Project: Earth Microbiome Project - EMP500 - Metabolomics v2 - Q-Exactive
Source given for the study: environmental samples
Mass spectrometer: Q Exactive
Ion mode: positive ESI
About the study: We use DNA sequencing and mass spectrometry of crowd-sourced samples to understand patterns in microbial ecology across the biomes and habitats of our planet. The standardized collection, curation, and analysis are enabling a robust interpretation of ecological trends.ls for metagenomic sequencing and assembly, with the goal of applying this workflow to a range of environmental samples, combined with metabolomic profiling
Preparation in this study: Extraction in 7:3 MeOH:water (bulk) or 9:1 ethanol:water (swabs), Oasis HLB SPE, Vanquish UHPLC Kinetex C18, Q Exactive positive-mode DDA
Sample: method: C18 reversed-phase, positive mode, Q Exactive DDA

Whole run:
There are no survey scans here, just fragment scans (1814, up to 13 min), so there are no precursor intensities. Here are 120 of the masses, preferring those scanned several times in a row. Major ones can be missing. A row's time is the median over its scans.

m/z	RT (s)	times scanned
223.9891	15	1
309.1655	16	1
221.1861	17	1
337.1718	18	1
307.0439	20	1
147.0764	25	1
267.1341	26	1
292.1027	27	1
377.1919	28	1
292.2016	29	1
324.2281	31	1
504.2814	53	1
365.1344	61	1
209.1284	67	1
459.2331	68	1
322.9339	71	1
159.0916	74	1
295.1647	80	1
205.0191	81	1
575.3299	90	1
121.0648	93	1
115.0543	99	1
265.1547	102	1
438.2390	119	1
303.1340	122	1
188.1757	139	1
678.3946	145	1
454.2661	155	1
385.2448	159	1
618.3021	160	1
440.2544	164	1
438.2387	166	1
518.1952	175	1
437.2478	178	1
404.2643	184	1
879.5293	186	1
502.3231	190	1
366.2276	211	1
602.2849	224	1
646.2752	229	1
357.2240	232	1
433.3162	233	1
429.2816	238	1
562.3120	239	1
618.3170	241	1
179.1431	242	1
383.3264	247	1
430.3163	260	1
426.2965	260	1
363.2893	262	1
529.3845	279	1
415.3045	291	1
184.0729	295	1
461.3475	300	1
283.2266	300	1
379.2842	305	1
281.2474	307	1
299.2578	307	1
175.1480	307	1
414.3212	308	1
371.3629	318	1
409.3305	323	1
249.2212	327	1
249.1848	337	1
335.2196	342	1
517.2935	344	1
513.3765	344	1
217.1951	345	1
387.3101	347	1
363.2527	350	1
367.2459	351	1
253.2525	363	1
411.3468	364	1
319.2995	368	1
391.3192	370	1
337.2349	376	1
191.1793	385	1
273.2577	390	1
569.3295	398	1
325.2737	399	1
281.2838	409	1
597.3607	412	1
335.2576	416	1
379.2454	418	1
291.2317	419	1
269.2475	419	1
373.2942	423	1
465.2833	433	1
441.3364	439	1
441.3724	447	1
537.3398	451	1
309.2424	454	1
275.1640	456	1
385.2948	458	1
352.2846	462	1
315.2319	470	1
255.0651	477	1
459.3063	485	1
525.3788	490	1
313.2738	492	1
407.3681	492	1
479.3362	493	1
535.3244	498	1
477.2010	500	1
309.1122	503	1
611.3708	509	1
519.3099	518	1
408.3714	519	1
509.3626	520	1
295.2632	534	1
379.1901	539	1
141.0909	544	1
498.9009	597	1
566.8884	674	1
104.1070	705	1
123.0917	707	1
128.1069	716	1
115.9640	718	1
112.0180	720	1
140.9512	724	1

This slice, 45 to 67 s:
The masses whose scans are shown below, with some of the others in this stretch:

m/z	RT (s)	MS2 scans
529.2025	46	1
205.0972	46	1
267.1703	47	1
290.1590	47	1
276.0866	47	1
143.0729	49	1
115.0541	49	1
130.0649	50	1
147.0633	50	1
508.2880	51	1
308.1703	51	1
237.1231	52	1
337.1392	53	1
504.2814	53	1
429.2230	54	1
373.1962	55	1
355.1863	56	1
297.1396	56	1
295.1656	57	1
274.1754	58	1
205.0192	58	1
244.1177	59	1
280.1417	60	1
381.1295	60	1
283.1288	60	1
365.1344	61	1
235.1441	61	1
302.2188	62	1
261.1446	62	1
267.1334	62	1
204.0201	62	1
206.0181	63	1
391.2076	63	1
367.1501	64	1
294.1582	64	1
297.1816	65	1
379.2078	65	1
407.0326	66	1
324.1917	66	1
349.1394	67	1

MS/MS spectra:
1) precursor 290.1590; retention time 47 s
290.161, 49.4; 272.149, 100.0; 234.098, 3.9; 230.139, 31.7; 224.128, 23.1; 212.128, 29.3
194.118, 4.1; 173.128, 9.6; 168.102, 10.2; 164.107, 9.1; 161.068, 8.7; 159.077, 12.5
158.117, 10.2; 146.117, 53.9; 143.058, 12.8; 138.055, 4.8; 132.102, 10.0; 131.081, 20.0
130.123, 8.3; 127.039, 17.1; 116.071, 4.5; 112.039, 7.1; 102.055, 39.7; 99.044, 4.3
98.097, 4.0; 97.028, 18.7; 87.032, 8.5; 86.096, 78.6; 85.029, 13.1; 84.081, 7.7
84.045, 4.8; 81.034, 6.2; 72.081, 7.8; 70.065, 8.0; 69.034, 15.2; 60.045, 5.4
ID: Ion formula probably C13H24NO6+. (p = 0.56).
Possible structures for C13H25NO7 [M+H-H2O]+ (probability):
COC(=O)C(CC(C)C)NCC(=O)C(O)C(O)C(O)CO (in silico): 0.11
none of these: 0.89

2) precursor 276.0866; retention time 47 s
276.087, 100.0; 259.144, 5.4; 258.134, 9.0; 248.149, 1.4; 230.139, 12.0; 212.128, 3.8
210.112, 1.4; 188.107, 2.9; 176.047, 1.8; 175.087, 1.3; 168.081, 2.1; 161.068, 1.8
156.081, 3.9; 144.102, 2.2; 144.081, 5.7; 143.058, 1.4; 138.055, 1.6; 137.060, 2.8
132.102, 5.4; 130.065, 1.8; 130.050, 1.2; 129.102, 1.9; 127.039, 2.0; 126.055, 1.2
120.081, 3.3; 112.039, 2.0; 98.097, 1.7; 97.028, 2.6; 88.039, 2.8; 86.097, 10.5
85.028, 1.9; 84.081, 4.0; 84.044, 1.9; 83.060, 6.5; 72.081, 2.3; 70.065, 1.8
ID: Ion formula C14H14NO5+; adduct and structure open. A better scan would help confirm this.

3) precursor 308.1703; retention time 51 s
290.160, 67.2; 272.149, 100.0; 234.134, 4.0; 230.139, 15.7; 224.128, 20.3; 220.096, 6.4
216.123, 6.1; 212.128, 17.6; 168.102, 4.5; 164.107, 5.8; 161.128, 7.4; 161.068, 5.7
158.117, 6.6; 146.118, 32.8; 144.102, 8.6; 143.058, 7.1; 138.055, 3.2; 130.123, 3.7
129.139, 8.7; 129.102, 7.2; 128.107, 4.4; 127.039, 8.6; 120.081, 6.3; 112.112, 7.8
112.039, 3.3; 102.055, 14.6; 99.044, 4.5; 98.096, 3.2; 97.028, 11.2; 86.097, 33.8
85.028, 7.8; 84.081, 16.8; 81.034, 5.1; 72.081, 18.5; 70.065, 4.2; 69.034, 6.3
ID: C13H26NO7+; most likely C13H25NO7 as [M+H]+. No structure assigned. (p = 0.91) Class: Carboxylic acids and derivatives.

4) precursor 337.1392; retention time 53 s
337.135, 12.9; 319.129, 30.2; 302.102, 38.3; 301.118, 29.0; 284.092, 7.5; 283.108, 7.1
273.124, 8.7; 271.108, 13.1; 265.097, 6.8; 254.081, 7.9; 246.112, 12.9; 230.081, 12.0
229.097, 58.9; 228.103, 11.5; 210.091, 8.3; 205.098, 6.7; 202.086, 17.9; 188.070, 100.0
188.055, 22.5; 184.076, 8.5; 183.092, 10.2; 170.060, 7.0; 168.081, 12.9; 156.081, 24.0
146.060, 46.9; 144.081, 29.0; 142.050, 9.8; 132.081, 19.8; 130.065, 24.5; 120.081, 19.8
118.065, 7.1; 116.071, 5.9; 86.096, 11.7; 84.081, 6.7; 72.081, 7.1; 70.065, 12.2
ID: C16H21N2O6+; most likely C16H20N2O6 as [M+H]+. No structure assigned. (p = 0.98).
Possible structures for C16H20N2O6 [M+H]+ (probability):
NC(Cc1cn(C2OCC(O)C(O)C2O)c2ccccc12)C(=O)O: 0.08
NC(Cc1c(C2OCC(O)C(O)C2O)[nH]c2ccccc12)C(=O)O: 0.08
NC(Cc1cn(C2OC(CO)C(O)C2O)c2ccccc12)C(=O)O (in silico): 0.05
O=C(O)C1Cc2c([nH]c3ccccc23)C(C(O)C(O)C(O)CO)N1: 0.05
none of these: 0.74

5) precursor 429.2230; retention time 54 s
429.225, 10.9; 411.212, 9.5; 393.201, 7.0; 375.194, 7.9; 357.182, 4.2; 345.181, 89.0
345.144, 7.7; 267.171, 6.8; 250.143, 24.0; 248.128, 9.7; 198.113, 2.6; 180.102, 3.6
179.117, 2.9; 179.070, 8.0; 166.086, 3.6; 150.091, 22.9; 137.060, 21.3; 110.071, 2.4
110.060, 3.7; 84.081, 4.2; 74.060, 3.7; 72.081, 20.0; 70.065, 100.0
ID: Fragment formulas: 345.181 C19H25N2O4+, 250.143 C14H20NO3+, 150.091 C9H12NO+, 137.060 C8H9O2+, 72.081 C4H10N+, 70.065 C4H8N+. C20H33N2O8+; most likely C20H32N2O8 as [M+H]+. No structure assigned. (p = 0.91). Class: Phenols.
Possible structures for C20H32N2O8 [M+H]+ (probability):
COc1cc(CCC(=O)NCCCCNCC(=O)C(O)C(O)C(O)CO)ccc1O (in silico): 0.22
none of these: 0.78

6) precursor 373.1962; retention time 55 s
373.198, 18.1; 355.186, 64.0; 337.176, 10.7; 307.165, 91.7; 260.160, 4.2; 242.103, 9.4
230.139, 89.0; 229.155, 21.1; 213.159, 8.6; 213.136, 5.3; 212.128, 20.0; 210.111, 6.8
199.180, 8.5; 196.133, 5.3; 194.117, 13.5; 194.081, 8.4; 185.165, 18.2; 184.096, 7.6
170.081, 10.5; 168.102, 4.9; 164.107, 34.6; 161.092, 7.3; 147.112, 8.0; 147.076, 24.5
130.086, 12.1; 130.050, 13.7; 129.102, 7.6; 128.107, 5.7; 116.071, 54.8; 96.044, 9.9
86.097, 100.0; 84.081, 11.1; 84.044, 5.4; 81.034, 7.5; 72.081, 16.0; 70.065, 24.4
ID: Ion formula C17H29N2O7+; adduct and structure open. (p = 0.99) Class: Carboxylic acids and derivatives.

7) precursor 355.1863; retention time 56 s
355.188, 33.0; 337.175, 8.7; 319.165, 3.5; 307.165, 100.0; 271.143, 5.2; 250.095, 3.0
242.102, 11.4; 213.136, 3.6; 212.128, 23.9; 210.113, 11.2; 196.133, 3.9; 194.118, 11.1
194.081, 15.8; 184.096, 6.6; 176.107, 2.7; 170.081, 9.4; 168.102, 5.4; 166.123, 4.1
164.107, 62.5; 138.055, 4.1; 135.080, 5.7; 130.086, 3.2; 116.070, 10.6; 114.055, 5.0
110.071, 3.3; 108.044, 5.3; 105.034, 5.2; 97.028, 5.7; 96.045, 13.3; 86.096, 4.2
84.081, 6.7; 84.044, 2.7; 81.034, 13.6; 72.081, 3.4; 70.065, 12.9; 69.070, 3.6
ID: Assigned ions: 307.165 C16H23N2O4+, 212.128 C11H18NO3+, 194.081 C10H12NO3+, 164.107 C10H14NO+. Ion formula C17H27N2O6+; adduct and structure open. (p = 0.91)

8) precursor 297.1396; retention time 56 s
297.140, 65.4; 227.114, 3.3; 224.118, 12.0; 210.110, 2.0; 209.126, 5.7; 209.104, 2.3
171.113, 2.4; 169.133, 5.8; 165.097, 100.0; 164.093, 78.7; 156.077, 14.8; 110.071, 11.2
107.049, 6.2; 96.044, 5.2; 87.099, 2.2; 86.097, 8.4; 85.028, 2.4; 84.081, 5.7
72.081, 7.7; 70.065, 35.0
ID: Precursor loses C5H8O4 to 165.097. Fragments with one fitting formula: 156.077 C6H10N3O2+, 110.071 C5H8N3+, 86.097 C5H12N+, 72.081 C4H10N+, 70.065 C4H8N+. Commonly read as 70.065 (proline immonium), though other structures fit.

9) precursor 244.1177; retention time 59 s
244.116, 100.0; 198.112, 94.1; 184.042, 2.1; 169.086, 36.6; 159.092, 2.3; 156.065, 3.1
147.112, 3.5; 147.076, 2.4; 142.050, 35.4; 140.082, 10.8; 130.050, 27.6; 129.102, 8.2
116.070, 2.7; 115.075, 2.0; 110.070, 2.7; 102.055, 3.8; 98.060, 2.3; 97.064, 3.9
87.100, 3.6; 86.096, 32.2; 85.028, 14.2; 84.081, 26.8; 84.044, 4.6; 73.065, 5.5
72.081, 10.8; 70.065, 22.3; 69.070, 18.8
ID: C11H18NO5+; most likely C11H17NO5 as [M+H]+. No structure assigned. (p = 0.81). Class: Carboxylic acids and derivatives.
Possible structures for C11H17NO5 [M+H]+ (probability):
CC(C)CC(C(=O)O)N1CC(C(=O)O)CC1=O: 0.37
CCC(C)C(C(=O)O)N1CC(C(=O)O)CC1=O: 0.05
none of these: 0.58

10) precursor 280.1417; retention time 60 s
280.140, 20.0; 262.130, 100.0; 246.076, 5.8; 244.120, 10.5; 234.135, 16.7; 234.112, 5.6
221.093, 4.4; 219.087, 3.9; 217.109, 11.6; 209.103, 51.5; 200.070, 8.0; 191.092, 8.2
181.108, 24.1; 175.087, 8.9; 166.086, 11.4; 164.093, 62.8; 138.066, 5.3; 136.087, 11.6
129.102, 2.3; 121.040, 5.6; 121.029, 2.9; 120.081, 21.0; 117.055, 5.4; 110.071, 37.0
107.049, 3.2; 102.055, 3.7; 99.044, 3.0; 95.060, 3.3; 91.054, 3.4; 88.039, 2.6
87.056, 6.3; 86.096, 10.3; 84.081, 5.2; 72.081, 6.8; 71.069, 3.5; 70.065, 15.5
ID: Precursor loses 2 H2O to 244.120. Fragments with one fitting formula: 164.093 C7H10N5+, 136.087 C7H10N3+, 120.081 C8H10N+, 110.071 C5H8N3+, 70.065 C4H8N+. Commonly read as 120.081 (phenylalanine immonium), 110.071 (histidine immonium), 70.065 (proline immonium), though other structures fit.

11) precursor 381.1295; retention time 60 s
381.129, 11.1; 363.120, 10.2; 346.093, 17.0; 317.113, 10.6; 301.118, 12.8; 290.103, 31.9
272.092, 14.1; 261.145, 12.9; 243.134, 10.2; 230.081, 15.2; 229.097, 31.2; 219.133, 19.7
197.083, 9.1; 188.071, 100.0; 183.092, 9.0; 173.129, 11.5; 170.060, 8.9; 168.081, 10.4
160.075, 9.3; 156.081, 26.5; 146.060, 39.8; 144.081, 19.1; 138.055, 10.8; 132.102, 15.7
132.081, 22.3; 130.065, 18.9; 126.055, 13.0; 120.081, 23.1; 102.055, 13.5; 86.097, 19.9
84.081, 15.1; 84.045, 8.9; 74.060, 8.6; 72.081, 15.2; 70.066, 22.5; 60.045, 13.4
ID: C17H21N2O8+; most likely C17H20N2O8 as [M+H]+. No structure assigned. (p = 0.97).
Possible structures for C17H20N2O8 [M+H]+ (probability):
NC(Cc1cn(C2OC(C(=O)O)C(O)C(O)C2O)c2ccccc12)C(=O)O (in silico): 0.10
O=C(O)C(Cc1c[nH]c2ccccc12)NC(=O)C1OC(O)C(O)C(O)C1O (in silico): 0.03
none of these: 0.87

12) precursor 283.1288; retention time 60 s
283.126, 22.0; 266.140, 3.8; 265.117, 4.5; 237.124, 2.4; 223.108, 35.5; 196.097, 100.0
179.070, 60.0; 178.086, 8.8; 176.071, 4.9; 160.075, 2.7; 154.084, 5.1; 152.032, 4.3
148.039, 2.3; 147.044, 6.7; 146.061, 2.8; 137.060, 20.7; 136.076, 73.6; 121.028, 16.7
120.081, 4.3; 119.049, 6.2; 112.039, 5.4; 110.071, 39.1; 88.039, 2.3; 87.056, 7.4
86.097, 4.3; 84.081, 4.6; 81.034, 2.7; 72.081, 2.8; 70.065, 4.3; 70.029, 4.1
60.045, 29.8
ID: Level 3: related to the [M+H]+ ion of Ser-Tyr, NC(CO)C(=O)NC(Cc1ccc(O)cc1)C(=O)O, with +CH2 (+14.0157 Da). That gives C13H18N2O5 ([M+H]+). Most simply one more CH2 (methylated form or homolog), position undetermined. Treat the relationship as a lead only.

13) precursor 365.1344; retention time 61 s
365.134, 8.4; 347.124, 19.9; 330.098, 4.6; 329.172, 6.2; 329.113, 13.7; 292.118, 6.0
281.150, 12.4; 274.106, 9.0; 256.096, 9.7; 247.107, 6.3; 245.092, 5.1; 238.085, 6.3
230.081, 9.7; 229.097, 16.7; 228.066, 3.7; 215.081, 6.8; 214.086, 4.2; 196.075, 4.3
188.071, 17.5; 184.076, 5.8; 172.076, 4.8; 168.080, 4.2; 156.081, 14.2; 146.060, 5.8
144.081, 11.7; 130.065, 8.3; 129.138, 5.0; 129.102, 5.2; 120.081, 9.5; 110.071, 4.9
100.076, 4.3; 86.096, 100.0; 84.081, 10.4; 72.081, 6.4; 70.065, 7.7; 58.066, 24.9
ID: Peaks explained: 86.096 C5H12N+, 58.066 C3H8N+. Ion formula probably C17H21N2O7+. (p = 0.80)

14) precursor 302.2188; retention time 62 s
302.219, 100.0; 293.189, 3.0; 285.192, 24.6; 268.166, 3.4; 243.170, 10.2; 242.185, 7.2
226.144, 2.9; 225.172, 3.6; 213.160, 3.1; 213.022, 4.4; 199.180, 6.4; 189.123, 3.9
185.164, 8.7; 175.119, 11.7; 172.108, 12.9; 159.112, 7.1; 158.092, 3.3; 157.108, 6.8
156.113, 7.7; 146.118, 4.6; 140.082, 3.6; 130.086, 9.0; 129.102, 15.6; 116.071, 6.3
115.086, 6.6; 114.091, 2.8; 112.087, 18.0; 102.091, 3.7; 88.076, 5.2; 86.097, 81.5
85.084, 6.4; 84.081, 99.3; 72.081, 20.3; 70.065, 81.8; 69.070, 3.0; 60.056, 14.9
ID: C13H28N5O3+; most likely C13H27N5O3 as [M+H]+. No structure assigned. (p = 0.95) Class: Carboxylic acids and derivatives.

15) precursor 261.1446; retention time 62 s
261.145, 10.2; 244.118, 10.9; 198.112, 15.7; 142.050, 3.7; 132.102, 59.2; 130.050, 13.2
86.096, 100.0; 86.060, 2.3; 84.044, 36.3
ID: Fragments: 132.102 C6H14NO2+, 86.096 C5H12N+, 84.044 C4H6NO+. Neutral formula C11H20N2O5 ([M+H]+); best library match gamma-Glutamylleucine, SMILES CC(C)CC(NC(=O)CCC(N)C(=O)O)C(=O)O. Isomers are not excluded. Compound class: Organic acids and derivatives / Carboxylic acids and derivatives.

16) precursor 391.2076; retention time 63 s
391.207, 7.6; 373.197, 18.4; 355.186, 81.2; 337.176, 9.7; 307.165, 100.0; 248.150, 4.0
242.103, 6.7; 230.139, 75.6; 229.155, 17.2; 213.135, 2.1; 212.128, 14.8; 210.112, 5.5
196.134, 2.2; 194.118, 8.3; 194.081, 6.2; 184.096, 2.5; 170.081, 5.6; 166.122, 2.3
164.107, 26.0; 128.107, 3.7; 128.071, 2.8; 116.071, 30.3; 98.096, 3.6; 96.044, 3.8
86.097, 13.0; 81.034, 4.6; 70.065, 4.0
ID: C17H31N2O8+; most likely C17H30N2O8 as [M+H]+. No structure assigned. (p = 0.99). Class: Carboxylic acids and derivatives.
Possible structures for C17H30N2O8 [M+H]+ (probability):
CC(C)CC(NCC(=O)C(O)C(O)C(O)CO)C(=O)N1CCCC1C(=O)O (in silico): 0.15
none of these: 0.85

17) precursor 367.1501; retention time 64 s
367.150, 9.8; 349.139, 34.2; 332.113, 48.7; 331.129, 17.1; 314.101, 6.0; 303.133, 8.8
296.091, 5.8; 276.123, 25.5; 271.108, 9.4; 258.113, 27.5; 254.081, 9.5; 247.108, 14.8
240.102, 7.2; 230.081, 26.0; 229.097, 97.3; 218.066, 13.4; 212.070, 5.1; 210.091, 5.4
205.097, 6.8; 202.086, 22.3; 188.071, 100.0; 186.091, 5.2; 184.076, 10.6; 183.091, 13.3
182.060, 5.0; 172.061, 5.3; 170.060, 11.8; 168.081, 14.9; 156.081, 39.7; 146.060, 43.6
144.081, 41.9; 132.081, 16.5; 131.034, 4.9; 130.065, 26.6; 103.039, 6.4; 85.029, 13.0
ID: Peaks explained: 229.097 C13H13N2O2+, 188.071 C11H10NO2+. [M+H]+ of C17H22N2O7. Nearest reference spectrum 1-beta-D-Glucopyranosyl-L-tryptophan, NC(Cc1cn(C2OC(CO)C(O)C(O)C2O)c2ccccc12)C(=O)O; the fit is partial, so an isomer is as likely. Class: Nucleosides, nucleotides, and analogues / Nucleoside and nucleotide analogues.

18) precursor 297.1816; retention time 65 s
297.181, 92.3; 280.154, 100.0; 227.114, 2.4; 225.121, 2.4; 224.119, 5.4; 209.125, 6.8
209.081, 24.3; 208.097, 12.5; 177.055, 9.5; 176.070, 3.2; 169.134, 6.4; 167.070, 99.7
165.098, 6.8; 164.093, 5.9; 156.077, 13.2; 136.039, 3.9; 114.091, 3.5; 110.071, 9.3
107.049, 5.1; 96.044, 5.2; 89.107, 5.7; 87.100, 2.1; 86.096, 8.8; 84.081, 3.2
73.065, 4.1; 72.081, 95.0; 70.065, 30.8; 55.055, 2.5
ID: Fragments: 280.154 C15H22NO4+, 167.070 C9H11O3+, 72.081 C4H10N+. C15H25N2O4+; most likely C15H24N2O4 as [M+H]+. No structure assigned. (p = 0.97).
Possible structures for C15H24N2O4 [M+H]+ (probability):
COc1cc(CCC(=O)NCCCCN)cc(OC)c1O (in silico): 0.16
none of these: 0.84

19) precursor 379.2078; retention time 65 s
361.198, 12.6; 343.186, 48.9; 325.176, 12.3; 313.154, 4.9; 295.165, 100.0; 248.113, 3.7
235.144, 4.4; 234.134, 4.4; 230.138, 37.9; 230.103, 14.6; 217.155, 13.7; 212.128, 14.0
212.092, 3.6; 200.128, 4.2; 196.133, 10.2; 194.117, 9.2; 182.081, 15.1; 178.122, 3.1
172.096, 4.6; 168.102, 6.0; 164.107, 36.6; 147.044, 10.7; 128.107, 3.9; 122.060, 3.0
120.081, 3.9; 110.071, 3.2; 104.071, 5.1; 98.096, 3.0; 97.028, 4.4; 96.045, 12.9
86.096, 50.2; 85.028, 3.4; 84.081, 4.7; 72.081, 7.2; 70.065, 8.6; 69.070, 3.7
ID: Ion formula probably C16H31N2O8+. (p = 0.70)

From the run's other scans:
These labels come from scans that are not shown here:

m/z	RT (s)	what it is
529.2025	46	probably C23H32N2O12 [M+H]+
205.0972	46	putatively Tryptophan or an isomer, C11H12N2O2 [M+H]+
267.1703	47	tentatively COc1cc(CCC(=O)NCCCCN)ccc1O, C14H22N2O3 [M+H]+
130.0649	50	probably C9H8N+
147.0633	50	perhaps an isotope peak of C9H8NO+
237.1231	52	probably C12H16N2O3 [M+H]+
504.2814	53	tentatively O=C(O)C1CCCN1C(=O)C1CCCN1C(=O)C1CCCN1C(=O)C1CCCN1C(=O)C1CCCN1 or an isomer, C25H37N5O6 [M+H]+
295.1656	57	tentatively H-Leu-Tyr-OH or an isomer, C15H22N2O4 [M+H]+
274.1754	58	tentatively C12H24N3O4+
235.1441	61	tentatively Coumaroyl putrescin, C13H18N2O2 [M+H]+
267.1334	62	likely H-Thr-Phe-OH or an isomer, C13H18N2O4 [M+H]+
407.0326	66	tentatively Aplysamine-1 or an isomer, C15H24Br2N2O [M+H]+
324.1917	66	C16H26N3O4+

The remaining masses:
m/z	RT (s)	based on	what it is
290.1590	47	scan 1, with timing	probably [M+H-H2O]+ of the molecule that gives 308.1703 (C13H25NO7)
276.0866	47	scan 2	probably C14H14NO5+
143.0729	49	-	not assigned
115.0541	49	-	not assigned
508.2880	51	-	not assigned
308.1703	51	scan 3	probably C13H25NO7 [M+H]+
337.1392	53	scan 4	probably C16H20N2O6 [M+H]+
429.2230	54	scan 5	probably C20H32N2O8 [M+H]+
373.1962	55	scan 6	C17H29N2O7+
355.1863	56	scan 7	C17H27N2O6+
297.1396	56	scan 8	not assigned
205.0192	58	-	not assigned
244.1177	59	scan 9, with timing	probably [M+H-NH3]+ of the molecule that gives 261.1446 (putatively gamma-Glutamylleucine or an isomer)
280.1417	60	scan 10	not assigned
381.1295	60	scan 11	probably C17H20N2O8 [M+H]+
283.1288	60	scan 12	probably C13H18N2O5 [M+H]+
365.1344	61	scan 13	tentatively C17H21N2O7+
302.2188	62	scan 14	probably C13H27N5O3 [M+H]+
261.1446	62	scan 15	putatively gamma-Glutamylleucine or an isomer, C11H20N2O5 [M+H]+
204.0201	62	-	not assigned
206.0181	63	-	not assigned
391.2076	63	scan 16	probably C17H30N2O8 [M+H]+
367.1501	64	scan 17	tentatively 1-beta-D-Glucopyranosyl-L-tryptophan or an isomer, C17H22N2O7 [M+H]+
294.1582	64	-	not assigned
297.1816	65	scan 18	probably C15H24N2O4 [M+H]+
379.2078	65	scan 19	tentatively C16H31N2O8+
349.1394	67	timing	probably [M+H-H2O]+ of the molecule that gives 367.1501 (tentatively 1-beta-D-Glucopyranosyl-L-tryptophan or an isomer)

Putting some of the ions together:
- At 51 s, 2 masses probably come from one molecule, C13H25NO7: 308.1703 [M+H]+ and 290.1590 [M+H-H2O]+.
- At 62 s, 2 masses probably come from one molecule, putatively gamma-Glutamylleucine or an isomer (C11H20N2O5): 261.1446 [M+H]+ and 244.1177 [M+H-NH3]+.
- At 64 s, 2 masses probably come from one molecule, tentatively 1-beta-D-Glucopyranosyl-L-tryptophan or an isomer (C17H22N2O7): 367.1501 [M+H]+ and 349.1394 [M+H-H2O]+.